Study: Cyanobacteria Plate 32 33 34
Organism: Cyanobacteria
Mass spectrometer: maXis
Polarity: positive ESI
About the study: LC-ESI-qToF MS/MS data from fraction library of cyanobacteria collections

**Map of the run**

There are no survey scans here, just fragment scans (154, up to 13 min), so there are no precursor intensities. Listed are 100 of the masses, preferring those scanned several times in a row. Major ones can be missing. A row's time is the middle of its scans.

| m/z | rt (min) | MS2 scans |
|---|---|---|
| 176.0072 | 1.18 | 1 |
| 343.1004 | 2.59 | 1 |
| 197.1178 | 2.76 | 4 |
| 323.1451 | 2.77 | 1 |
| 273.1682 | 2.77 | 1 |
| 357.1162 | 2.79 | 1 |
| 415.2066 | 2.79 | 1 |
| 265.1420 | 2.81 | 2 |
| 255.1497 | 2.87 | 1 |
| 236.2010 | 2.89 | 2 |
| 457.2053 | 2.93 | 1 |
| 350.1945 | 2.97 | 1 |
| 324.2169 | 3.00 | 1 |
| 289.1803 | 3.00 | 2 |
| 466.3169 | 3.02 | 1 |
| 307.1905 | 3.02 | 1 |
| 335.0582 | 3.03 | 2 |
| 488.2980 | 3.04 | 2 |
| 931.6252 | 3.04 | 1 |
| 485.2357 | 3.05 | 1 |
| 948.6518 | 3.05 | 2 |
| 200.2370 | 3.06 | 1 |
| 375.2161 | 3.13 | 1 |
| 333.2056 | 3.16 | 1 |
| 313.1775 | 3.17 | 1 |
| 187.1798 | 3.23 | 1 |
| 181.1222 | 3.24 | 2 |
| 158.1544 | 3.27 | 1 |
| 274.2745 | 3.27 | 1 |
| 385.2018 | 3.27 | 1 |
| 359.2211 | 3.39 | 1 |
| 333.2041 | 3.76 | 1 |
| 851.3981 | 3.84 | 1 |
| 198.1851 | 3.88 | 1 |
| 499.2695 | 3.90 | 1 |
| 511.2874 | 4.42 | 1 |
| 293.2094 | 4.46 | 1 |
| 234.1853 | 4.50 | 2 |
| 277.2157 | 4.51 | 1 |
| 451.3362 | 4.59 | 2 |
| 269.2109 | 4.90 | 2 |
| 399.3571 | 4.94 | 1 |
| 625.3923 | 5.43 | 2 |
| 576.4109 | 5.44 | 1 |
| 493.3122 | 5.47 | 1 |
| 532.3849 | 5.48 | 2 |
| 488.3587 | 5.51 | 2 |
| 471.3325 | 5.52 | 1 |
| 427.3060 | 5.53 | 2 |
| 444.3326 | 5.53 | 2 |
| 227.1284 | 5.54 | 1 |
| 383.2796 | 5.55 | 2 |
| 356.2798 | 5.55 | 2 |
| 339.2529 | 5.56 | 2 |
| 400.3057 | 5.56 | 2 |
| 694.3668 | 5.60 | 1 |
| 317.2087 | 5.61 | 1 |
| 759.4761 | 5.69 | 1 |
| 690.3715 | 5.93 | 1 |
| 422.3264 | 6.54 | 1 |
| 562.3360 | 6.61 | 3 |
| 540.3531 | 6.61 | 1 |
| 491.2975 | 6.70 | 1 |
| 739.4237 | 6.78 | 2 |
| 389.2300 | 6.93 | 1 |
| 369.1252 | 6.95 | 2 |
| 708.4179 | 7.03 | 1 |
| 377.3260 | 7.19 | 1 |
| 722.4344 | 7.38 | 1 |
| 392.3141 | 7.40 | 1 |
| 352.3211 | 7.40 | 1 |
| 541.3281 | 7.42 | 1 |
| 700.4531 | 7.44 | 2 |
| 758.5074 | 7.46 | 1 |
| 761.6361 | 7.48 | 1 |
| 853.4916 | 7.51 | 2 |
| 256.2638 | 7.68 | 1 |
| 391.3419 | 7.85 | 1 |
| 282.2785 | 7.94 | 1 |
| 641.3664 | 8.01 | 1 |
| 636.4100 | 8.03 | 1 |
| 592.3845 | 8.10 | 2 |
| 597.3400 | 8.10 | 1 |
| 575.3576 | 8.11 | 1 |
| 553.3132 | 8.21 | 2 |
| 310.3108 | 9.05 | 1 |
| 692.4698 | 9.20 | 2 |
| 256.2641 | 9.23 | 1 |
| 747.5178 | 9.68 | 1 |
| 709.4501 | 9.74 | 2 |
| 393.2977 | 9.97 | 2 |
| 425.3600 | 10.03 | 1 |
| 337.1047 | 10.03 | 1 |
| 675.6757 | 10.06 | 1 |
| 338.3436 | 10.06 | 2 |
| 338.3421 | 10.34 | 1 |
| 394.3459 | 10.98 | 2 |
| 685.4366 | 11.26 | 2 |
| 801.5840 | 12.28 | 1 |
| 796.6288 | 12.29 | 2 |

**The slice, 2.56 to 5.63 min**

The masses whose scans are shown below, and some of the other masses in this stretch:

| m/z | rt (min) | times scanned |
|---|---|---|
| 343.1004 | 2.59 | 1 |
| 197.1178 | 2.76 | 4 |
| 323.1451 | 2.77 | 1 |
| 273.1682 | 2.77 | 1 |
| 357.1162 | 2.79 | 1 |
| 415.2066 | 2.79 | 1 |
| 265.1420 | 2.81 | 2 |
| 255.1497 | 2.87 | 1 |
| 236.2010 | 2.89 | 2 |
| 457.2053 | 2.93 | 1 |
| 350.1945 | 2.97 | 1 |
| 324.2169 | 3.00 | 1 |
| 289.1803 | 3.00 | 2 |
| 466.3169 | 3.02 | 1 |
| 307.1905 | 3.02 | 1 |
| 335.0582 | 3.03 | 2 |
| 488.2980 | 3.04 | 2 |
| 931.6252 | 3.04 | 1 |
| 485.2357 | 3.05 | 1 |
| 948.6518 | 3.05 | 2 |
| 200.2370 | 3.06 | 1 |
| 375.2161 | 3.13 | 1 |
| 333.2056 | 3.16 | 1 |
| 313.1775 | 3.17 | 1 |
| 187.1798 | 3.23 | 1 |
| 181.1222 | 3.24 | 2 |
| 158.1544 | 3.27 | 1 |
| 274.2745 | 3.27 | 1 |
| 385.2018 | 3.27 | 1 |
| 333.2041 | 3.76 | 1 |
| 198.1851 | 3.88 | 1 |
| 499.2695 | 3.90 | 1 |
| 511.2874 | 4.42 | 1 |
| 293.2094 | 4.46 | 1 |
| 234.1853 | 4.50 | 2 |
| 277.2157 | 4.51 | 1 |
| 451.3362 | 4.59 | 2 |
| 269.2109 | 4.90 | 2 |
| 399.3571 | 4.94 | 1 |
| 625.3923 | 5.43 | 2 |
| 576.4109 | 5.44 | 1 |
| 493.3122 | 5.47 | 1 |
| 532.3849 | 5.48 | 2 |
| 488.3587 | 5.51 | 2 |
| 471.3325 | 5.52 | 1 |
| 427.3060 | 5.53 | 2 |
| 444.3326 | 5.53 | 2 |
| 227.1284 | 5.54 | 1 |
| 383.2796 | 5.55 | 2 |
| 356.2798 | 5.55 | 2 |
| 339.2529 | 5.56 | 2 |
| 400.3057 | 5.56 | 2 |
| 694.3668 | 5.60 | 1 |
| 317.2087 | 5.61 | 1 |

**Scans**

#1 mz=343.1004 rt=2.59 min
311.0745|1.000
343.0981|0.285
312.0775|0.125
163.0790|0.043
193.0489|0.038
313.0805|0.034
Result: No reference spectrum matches. Tentative formulas, best first: C19H19O4S+, score 0.25. Precursor loses CH4O to 311.0745.

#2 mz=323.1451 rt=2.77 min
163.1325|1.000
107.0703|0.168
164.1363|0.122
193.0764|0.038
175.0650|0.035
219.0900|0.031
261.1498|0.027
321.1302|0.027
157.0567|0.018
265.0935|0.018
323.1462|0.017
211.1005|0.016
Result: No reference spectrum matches. No confident formula. By mass alone: 163.1325 C8H19O3+, 107.0703 C4H11O3+.

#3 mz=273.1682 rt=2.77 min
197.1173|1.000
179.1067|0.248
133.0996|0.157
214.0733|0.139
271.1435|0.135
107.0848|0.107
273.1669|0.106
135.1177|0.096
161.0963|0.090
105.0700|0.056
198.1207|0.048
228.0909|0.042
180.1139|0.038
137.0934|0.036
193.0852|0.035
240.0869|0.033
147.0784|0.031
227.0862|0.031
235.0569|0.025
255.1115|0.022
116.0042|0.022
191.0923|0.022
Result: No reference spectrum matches. Tentative formulas, best first: C14H25O5+, score 0.20. By mass alone: 135.1177 C10H15+, 107.0848 C8H11+, 105.0700 C8H9+.

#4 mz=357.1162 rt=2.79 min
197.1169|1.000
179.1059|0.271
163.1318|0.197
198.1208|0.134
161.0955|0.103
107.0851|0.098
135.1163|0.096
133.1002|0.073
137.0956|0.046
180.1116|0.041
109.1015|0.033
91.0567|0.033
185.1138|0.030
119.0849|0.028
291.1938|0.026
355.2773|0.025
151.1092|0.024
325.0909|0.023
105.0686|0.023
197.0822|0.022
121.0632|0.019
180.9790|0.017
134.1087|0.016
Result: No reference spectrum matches. Tentative formulas, best first: C14H22NaO9+, score 0.32. By mass alone: 163.1318 C8H19O3+, 135.1163 C10H15+, 107.0851 C8H11+.

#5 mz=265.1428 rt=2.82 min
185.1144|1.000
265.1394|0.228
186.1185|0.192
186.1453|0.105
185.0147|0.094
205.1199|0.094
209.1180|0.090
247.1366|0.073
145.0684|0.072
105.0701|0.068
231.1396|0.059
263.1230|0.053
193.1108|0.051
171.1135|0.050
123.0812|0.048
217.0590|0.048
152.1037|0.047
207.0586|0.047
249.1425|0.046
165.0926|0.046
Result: Tentative composition C15H21O4+. The call may need more than this one scan. Much of the strong signal is not assigned to this ion.

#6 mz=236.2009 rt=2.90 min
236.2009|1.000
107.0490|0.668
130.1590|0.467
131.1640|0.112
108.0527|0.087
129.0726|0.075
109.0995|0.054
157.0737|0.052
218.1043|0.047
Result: Tentative composition C15H26NO+. The call may need more than this one scan. Confidence 0.73.
Assigned peaks: m/z 107.0490 C7H7O+; m/z 130.1590 C8H20N+; m/z 236.2009 C15H26NO+ precursor
Structure candidates for C15H25NO [M+H]+, most likely first: 12% 2-[(dibutylamino)methyl]phenol, CCCCN(CCCC)Cc1ccccc1O; 4% 2-[(octylamino)methyl]phenol, CCCCCCCCNCc1ccccc1O; 3% 4-[(octylamino)methyl]phenol, CCCCCCCCNCc1ccc(O)cc1; 81% other

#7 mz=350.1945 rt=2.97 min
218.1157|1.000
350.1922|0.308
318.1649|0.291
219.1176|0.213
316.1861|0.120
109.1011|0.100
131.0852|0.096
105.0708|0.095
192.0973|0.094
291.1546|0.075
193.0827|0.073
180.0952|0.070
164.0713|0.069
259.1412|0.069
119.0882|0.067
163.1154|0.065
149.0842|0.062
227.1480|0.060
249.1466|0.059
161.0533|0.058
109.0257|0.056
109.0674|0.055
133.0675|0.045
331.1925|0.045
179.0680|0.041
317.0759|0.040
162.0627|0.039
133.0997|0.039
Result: Tentative composition C19H28NO5+. The call may need more than this one scan. Confidence 0.53.
Assigned peaks: m/z 105.0708 C8H9+; m/z 109.1011 C8H13+; m/z 131.0852 C10H11+; m/z 164.0713 C9H10NO2+; m/z 350.1922 C19H28NO5+ precursor

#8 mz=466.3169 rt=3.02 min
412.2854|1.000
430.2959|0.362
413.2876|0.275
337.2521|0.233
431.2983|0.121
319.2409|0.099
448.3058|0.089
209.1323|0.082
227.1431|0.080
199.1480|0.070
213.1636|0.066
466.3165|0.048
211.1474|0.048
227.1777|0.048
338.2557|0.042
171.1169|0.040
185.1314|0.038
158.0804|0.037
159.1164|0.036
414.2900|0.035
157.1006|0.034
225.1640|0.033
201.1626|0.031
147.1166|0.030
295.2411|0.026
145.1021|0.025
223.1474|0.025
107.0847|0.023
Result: [M+H]+, C26H43NO6, CC(CCC(=O)NCC(=O)O)C1CCC2C3C(O)CC4CC(O)CCC4(C)C3CC(O)C12C, glycocholic acid [level 2]. Compound class: Steroids and steroid derivatives.
Assigned peaks: m/z 157.1006 C12H13+; m/z 158.0804 C7H12NO3+ (piece *C(C)CCC(=O)NCC(=O)O); m/z 159.1164 C12H15+; m/z 171.1169 C13H15+; m/z 185.1314 C14H17+; m/z 199.1480 C15H19+; m/z 201.1626 C15H21+; m/z 209.1323 C16H17+; m/z 211.1474 C16H19+; m/z 213.1636 C16H21+; m/z 223.1474 C17H19+; m/z 225.1640 C17H21+; m/z 227.1431 C16H19O+; m/z 319.2409 C24H31+; m/z 337.2521 C24H33O+; m/z 412.2854 C26H38NO3+ (3 H2O lost); m/z 430.2959 C26H40NO4+ (2 H2O lost); m/z 448.3058 C26H42NO5+ (H2O lost); m/z 466.3165 C26H44NO6+ precursor

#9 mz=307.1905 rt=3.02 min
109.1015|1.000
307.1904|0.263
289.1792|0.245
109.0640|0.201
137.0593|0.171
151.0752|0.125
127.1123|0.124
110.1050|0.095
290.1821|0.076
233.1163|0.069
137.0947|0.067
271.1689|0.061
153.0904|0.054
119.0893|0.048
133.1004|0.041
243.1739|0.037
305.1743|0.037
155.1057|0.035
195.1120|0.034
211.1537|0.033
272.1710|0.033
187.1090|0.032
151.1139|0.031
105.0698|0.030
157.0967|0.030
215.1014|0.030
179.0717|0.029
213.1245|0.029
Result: Ion formula C18H27O4+; adduct and structure open. A better scan would help confirm this. Confidence 0.94.
Assigned peaks: m/z 109.0640 C7H9O+; m/z 109.1015 C8H13+; m/z 127.1123 C8H15O+; m/z 133.1004 C10H13+; m/z 137.0593 C8H9O2+; m/z 151.0752 C9H11O2+; m/z 153.0904 C9H13O2+; m/z 233.1163 C14H17O3+ (C4H10O lost); m/z 271.1689 C18H23O2+ (2 H2O lost); m/z 289.1792 C18H25O3+ (H2O lost); m/z 307.1904 C18H27O4+ precursor

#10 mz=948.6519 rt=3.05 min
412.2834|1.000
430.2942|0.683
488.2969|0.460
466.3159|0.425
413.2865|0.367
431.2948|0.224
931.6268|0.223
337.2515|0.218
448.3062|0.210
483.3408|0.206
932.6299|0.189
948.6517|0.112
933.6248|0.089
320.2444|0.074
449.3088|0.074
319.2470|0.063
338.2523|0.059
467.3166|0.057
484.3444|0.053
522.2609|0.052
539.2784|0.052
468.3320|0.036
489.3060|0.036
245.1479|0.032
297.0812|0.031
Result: Elutes with scan 8, and the two masses fit one molecule, C26H43NO6, as [M+H]+ there and [2M+NH4]+ here. [2M+NH4]+ of C26H43NO6; a weak lead is glycocholic acid, CC(CCC(=O)NCC(=O)O)C1CCC2C3C(O)CC4CC(O)CCC4(C)C3CC(O)C12C or something close to it. Another ion of the same compound would help confirm this. Confidence 0.63.
Assigned peaks: m/z 319.2470 C17H35O5+; m/z 320.2444 C16H34NO5+; m/z 337.2515 C24H33O+; m/z 412.2834 C26H38NO3+; m/z 430.2942 C26H40NO4+; m/z 448.3062 C26H42NO5+; m/z 466.3159 C26H44NO6+; m/z 483.3408 C26H47N2O6+; m/z 539.2784 C23H43N2O12+; m/z 931.6268 C52H87N2O12+ (NH3 lost); m/z 932.6299 C52H88N2O12+•; m/z 948.6517 C52H90N3O12+ precursor

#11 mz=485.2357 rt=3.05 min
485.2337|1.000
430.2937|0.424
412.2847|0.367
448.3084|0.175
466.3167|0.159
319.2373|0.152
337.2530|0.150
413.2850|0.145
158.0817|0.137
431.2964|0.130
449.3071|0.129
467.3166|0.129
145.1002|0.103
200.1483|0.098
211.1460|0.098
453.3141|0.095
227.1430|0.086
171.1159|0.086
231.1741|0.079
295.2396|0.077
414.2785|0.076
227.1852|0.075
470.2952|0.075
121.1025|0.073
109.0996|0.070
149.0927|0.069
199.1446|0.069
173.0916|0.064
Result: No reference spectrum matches. No confident formula. By mass alone: 173.0916 C7H13N2O3+, 158.0817 C7H12NO3+.

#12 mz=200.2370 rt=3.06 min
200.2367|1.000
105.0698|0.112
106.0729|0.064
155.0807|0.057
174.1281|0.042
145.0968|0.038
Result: Tentative composition C13H30N+.

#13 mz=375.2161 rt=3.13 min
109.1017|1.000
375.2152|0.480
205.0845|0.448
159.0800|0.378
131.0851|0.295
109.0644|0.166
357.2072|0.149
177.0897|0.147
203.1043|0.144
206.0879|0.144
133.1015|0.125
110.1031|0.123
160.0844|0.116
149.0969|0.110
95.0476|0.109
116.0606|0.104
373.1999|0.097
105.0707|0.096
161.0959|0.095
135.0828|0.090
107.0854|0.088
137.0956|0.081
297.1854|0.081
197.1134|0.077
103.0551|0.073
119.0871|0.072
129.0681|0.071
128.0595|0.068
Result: C22H31O5+; most likely C22H30O5 as [M+H]+. No structure assigned. Confidence 0.84.
Assigned peaks: m/z 103.0551 C8H7+; m/z 105.0707 C8H9+; m/z 107.0854 C8H11+; m/z 109.0644 C7H9O+; m/z 109.1017 C8H13+; m/z 131.0851 C10H11+; m/z 133.1015 C10H13+; m/z 137.0956 C9H13O+; m/z 149.0969 C10H13O+; m/z 159.0800 C11H11O+; m/z 161.0959 C11H13O+; m/z 177.0897 C11H13O2+; m/z 205.0845 C12H13O3+; m/z 297.1854 C20H25O2+ (C2H6O3 lost); m/z 357.2072 C22H29O4+ (H2O lost); m/z 375.2152 C22H31O5+ precursor

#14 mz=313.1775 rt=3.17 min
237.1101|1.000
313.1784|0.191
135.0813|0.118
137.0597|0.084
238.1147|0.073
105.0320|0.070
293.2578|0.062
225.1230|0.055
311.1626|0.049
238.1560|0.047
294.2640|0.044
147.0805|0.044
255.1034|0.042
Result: Tentative composition C18H26NaO3+. Another ion of the same compound would help confirm this. Much of the strong signal is not assigned to this ion.

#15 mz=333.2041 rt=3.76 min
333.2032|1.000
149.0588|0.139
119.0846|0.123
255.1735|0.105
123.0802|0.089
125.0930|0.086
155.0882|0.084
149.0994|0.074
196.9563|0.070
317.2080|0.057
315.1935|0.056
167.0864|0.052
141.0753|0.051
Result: Tentative composition C18H30NaO4+. Confidence 0.70.
Assigned peaks: m/z 119.0846 C9H11+; m/z 123.0802 C8H11O+; m/z 125.0930 C6H14NaO+; m/z 149.0588 C9H9O2+; m/z 167.0864 C13H11+; m/z 315.1935 C18H28NaO3+ (H2O lost); m/z 333.2032 C18H30NaO4+ precursor

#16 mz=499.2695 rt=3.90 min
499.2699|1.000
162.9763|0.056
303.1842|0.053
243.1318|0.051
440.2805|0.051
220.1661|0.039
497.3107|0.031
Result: Tentative composition C29H39O7+. A better scan would help confirm this.

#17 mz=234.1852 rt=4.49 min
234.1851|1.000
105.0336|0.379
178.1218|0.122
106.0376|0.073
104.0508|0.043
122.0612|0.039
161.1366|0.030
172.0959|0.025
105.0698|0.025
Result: Tentatively N,N-dibutylbenzamide, CCCCN(CCCC)C(=O)c1ccccc1 (C15H23NO, [M+H]+). Confidence 0.50. Likely class: Benzene and substituted derivatives.
Assigned peaks: m/z 105.0336 C7H5O+; m/z 105.0698 C8H9+; m/z 178.1218 C11H16NO+ (C4H8 lost); m/z 234.1851 C15H24NO+ precursor
Structure candidates for C15H23NO [M+H]+, most likely first: 50% N,N-dibutylbenzamide, CCCCN(CCCC)C(=O)c1ccccc1; 50% other

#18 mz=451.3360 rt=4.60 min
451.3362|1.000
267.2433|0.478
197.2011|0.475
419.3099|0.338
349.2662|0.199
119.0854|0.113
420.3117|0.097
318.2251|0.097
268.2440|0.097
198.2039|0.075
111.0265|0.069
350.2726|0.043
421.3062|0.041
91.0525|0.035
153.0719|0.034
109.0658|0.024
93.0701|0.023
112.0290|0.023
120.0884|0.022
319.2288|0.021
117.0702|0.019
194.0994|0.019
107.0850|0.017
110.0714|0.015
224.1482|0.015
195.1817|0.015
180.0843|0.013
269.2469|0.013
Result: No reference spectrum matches. Tentative formulas, best first: C26H47N2O2S+, score 0.09. Precursor loses CH4O to 419.3099. By mass alone: 119.0854 C9H11+, 109.0658 C7H9O+.

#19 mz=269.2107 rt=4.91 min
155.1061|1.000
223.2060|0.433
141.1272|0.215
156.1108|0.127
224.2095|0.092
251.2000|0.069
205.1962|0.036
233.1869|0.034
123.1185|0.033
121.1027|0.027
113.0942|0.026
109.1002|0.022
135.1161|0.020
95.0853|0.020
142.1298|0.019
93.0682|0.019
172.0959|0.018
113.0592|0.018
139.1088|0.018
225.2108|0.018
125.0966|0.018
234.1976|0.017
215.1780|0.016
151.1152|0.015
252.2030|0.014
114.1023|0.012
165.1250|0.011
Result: Ion formula C16H29O3+; adduct and structure open. Confidence 0.95.
Assigned peaks: m/z 141.1272 C9H17O+; m/z 155.1061 C9H15O2+; m/z 223.2060 C15H27O+ (CH2O2 lost); m/z 251.2000 C16H27O2+ (H2O lost)

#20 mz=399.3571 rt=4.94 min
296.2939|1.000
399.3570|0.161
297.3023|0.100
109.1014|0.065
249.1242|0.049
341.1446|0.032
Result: C23H47N2O3+; most likely C23H46N2O3 as [M+H]+. No structure assigned. Confidence 0.91.
Assigned peaks: m/z 109.1014 C8H13+; m/z 296.2939 C19H38NO+; m/z 399.3570 C23H47N2O3+ precursor
Structure candidates for C23H46N2O3 [M+H]+, most likely first: 47% pendecamaine, CCCCCCCCCCCCCCCC(=O)NCCC[N+](C)(C)CC(=O)[O-]; 53% other

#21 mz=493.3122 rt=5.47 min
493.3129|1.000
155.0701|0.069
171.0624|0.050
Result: Tentative composition C26H46NaO7+. A better scan would help confirm this. Confidence 0.68.
Assigned peaks: m/z 155.0701 C8H11O3+; m/z 171.0624 C6H12NaO4+; m/z 493.3129 C26H46NaO7+ precursor
Structure candidates for C26H46O7 [M+Na]+, most likely first: 28% CC(C)(C)CC(C)(C)c1ccc(OCCOCCOCCOCCOCCOCCO)cc1; 72% other

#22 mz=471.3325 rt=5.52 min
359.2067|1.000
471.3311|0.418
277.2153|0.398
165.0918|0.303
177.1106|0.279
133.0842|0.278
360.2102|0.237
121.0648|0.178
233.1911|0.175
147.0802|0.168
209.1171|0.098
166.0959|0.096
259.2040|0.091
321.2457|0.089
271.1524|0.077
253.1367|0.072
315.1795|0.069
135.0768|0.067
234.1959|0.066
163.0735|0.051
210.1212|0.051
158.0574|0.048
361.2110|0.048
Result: Tentatively CC(C)(C)CC(C)(C)c1ccc(OCCOCCOCCOCCOCCOCCO)cc1 (C26H46O7, [M+H]+). Confidence 0.59. Likely class: Benzene and substituted derivatives.
Assigned peaks: m/z 121.0648 C8H9O+; m/z 147.0802 C10H11O+; m/z 165.0918 C10H13O2+; m/z 209.1171 C12H17O3+; m/z 233.1911 C16H25O+; m/z 259.2040 C18H27O+; m/z 271.1524 C14H23O5+; m/z 277.2153 C18H29O2+; m/z 315.1795 C16H27O6+; m/z 359.2067 C18H31O7+; m/z 471.3311 C26H47O7+ precursor
Structure candidates for C26H46O7 [M+H]+, most likely first: 59% CC(C)(C)CC(C)(C)c1ccc(OCCOCCOCCOCCOCCOCCO)cc1; 41% other

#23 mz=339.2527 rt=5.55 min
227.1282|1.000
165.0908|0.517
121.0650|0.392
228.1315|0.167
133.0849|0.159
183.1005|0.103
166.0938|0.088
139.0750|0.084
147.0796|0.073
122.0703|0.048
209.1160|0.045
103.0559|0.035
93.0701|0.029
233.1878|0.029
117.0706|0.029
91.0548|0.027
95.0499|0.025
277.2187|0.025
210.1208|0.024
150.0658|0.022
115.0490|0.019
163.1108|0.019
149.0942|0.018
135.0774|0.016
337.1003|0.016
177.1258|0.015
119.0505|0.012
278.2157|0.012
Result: Tentatively CC(C)(C)CC(C)(C)c1ccc(OCCOCCOCCO)cc1 (C20H34O4, [M+H]+). Confidence 0.67.
Assigned peaks: m/z 121.0650 C8H9O+; m/z 139.0750 C8H11O2+; m/z 147.0796 C10H11O+; m/z 165.0908 C10H13O2+; m/z 183.1005 C10H15O3+; m/z 209.1160 C12H17O3+; m/z 227.1282 C12H19O4+
Structure candidates for C20H34O4 [M+H]+, most likely first: 67% CC(C)(C)CC(C)(C)c1ccc(OCCOCCOCCO)cc1; 3% CCCCCC(C)(C)c1ccc(OCCOCCOCCO)cc1; 30% other

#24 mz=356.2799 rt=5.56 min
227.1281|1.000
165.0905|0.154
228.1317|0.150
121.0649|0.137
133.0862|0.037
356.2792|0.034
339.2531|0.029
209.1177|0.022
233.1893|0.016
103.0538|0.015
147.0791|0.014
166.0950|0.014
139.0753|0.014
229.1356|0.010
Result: Elutes with scan 23, and the two masses fit one molecule, C20H34O4, as [M+H]+ there and [M+NH4]+ here. That would make the ion C20H38NO4+.
Assigned peaks: m/z 121.0649 C8H9O+; m/z 165.0905 C10H13O2+; m/z 227.1281 C12H19O4+; m/z 356.2792 C20H38NO4+ precursor

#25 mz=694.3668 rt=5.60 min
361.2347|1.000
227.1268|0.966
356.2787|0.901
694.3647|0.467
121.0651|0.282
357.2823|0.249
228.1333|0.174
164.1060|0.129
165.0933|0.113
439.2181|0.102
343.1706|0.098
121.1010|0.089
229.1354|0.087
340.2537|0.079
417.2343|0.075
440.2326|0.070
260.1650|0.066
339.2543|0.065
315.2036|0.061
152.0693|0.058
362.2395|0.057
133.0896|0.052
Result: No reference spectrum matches. No confident formula. By mass alone: 121.1010 C9H13+, 121.0651 C8H9O+.

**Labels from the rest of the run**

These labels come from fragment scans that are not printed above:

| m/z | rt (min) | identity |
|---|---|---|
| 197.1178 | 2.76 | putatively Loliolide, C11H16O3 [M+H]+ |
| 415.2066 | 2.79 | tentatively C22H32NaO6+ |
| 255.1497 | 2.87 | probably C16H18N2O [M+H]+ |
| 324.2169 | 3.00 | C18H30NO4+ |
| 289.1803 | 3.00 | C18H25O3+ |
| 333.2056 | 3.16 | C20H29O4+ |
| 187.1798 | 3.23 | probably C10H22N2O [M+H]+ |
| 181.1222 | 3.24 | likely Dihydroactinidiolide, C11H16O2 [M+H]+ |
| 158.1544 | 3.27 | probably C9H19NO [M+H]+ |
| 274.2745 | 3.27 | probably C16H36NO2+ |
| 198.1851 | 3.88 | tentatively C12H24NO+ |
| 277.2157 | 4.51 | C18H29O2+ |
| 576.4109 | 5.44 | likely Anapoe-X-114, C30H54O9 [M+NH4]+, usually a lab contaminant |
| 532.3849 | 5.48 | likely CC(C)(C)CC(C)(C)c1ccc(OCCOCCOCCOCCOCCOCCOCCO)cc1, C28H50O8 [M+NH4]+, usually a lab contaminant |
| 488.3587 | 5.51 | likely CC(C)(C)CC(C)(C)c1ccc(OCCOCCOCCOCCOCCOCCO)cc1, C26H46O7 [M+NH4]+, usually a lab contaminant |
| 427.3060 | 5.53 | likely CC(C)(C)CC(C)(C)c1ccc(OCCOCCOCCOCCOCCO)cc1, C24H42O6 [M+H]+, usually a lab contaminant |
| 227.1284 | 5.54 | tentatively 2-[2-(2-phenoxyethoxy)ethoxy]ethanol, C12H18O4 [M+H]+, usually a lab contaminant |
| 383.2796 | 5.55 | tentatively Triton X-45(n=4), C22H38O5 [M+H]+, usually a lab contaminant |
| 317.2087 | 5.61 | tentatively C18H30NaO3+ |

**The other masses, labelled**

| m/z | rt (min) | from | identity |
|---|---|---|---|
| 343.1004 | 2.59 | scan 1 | unlabelled |
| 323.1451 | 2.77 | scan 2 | unlabelled |
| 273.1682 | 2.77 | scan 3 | unlabelled |
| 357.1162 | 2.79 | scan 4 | unlabelled |
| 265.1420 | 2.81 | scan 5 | tentatively C15H21O4+ (the spectrum may be mixed) |
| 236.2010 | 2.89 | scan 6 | tentatively C15H26NO+ |
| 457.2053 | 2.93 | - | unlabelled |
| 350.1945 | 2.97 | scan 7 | tentatively C19H28NO5+ |
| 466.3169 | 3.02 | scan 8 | putatively glycocholic acid, C26H43NO6 [M+H]+ |
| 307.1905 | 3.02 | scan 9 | probably C18H27O4+ |
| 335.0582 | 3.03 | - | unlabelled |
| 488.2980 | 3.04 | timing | probably [M+Na]+ of the molecule that gives 466.3169 (putatively glycocholic acid) |
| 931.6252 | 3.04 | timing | probably [2M+H]+ of the molecule that gives 466.3169 (putatively glycocholic acid) |
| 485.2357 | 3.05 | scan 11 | unlabelled |
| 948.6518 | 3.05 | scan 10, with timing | probably [2M+NH4]+ of the molecule that gives 466.3169 (putatively glycocholic acid) |
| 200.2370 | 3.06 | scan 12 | tentatively C13H30N+ |
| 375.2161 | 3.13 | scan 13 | probably C22H30O5 [M+H]+ |
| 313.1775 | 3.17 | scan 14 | tentatively C18H26NaO3+ (the spectrum may be mixed) |
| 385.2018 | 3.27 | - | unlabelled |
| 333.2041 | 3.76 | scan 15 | tentatively C18H30NaO4+ |
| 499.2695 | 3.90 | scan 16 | tentatively C29H39O7+ |
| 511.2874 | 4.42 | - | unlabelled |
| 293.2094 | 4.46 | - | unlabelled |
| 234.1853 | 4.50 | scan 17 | tentatively N,N-dibutylbenzamide, C15H23NO [M+H]+, usually a lab contaminant |
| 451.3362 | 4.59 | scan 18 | unlabelled |
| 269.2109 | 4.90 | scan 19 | C16H29O3+ |
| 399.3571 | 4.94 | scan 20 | probably C23H46N2O3 [M+H]+ |
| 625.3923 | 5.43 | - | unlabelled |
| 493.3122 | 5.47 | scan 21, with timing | probably [M+Na]+ of the molecule that gives 488.3587 (C26H46O7), usually a lab contaminant |
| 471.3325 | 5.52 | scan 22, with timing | probably [M+H]+ of the molecule that gives 488.3587 (C26H46O7), usually a lab contaminant |
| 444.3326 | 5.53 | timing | probably [M+NH4]+ of the molecule that gives 427.3060 (likely CC(C)(C)CC(C)(C)c1ccc(OCCOCCOCCOCCOCCO)cc1), usually a lab contaminant |
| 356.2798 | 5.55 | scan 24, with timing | probably [M+NH4]+ of the molecule that gives 339.2529 (tentatively CC(C)(C)CC(C)(C)c1ccc(OCCOCCOCCO)cc1), usually a lab contaminant |
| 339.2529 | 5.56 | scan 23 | tentatively CC(C)(C)CC(C)(C)c1ccc(OCCOCCOCCO)cc1, C20H34O4 [M+H]+, usually a lab contaminant |
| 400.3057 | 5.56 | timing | probably [M+NH4]+ of the molecule that gives 383.2796 (tentatively Triton X-45(n=4)), usually a lab contaminant |
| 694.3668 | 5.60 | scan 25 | unlabelled |

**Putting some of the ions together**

- At 3.02 min, 4 masses probably come from one molecule, putatively glycocholic acid (C26H43NO6): 466.3169 [M+H]+, 488.2980 [M+Na]+, 931.6252 [2M+H]+ and 948.6518 [2M+NH4]+.
- At 5.51 min, 3 masses probably come from one molecule, likely CC(C)(C)CC(C)(C)c1ccc(OCCOCCOCCOCCOCCOCCO)cc1 (C26H46O7), usually a lab contaminant: 488.3587 [M+NH4]+, 471.3325 [M+H]+ and 493.3122 [M+Na]+.
- At 5.53 min, 2 masses probably come from one molecule, likely CC(C)(C)CC(C)(C)c1ccc(OCCOCCOCCOCCOCCO)cc1 (C24H42O6), usually a lab contaminant: 427.3060 [M+H]+ and 444.3326 [M+NH4]+.
- At 5.55 min, 2 masses probably come from one molecule, tentatively Triton X-45(n=4) (C22H38O5), usually a lab contaminant: 383.2796 [M+H]+ and 400.3057 [M+NH4]+.
- At 5.56 min, 2 masses probably come from one molecule, tentatively CC(C)(C)CC(C)(C)c1ccc(OCCOCCOCCO)cc1 (C20H34O4), usually a lab contaminant: 339.2529 [M+H]+ and 356.2798 [M+NH4]+.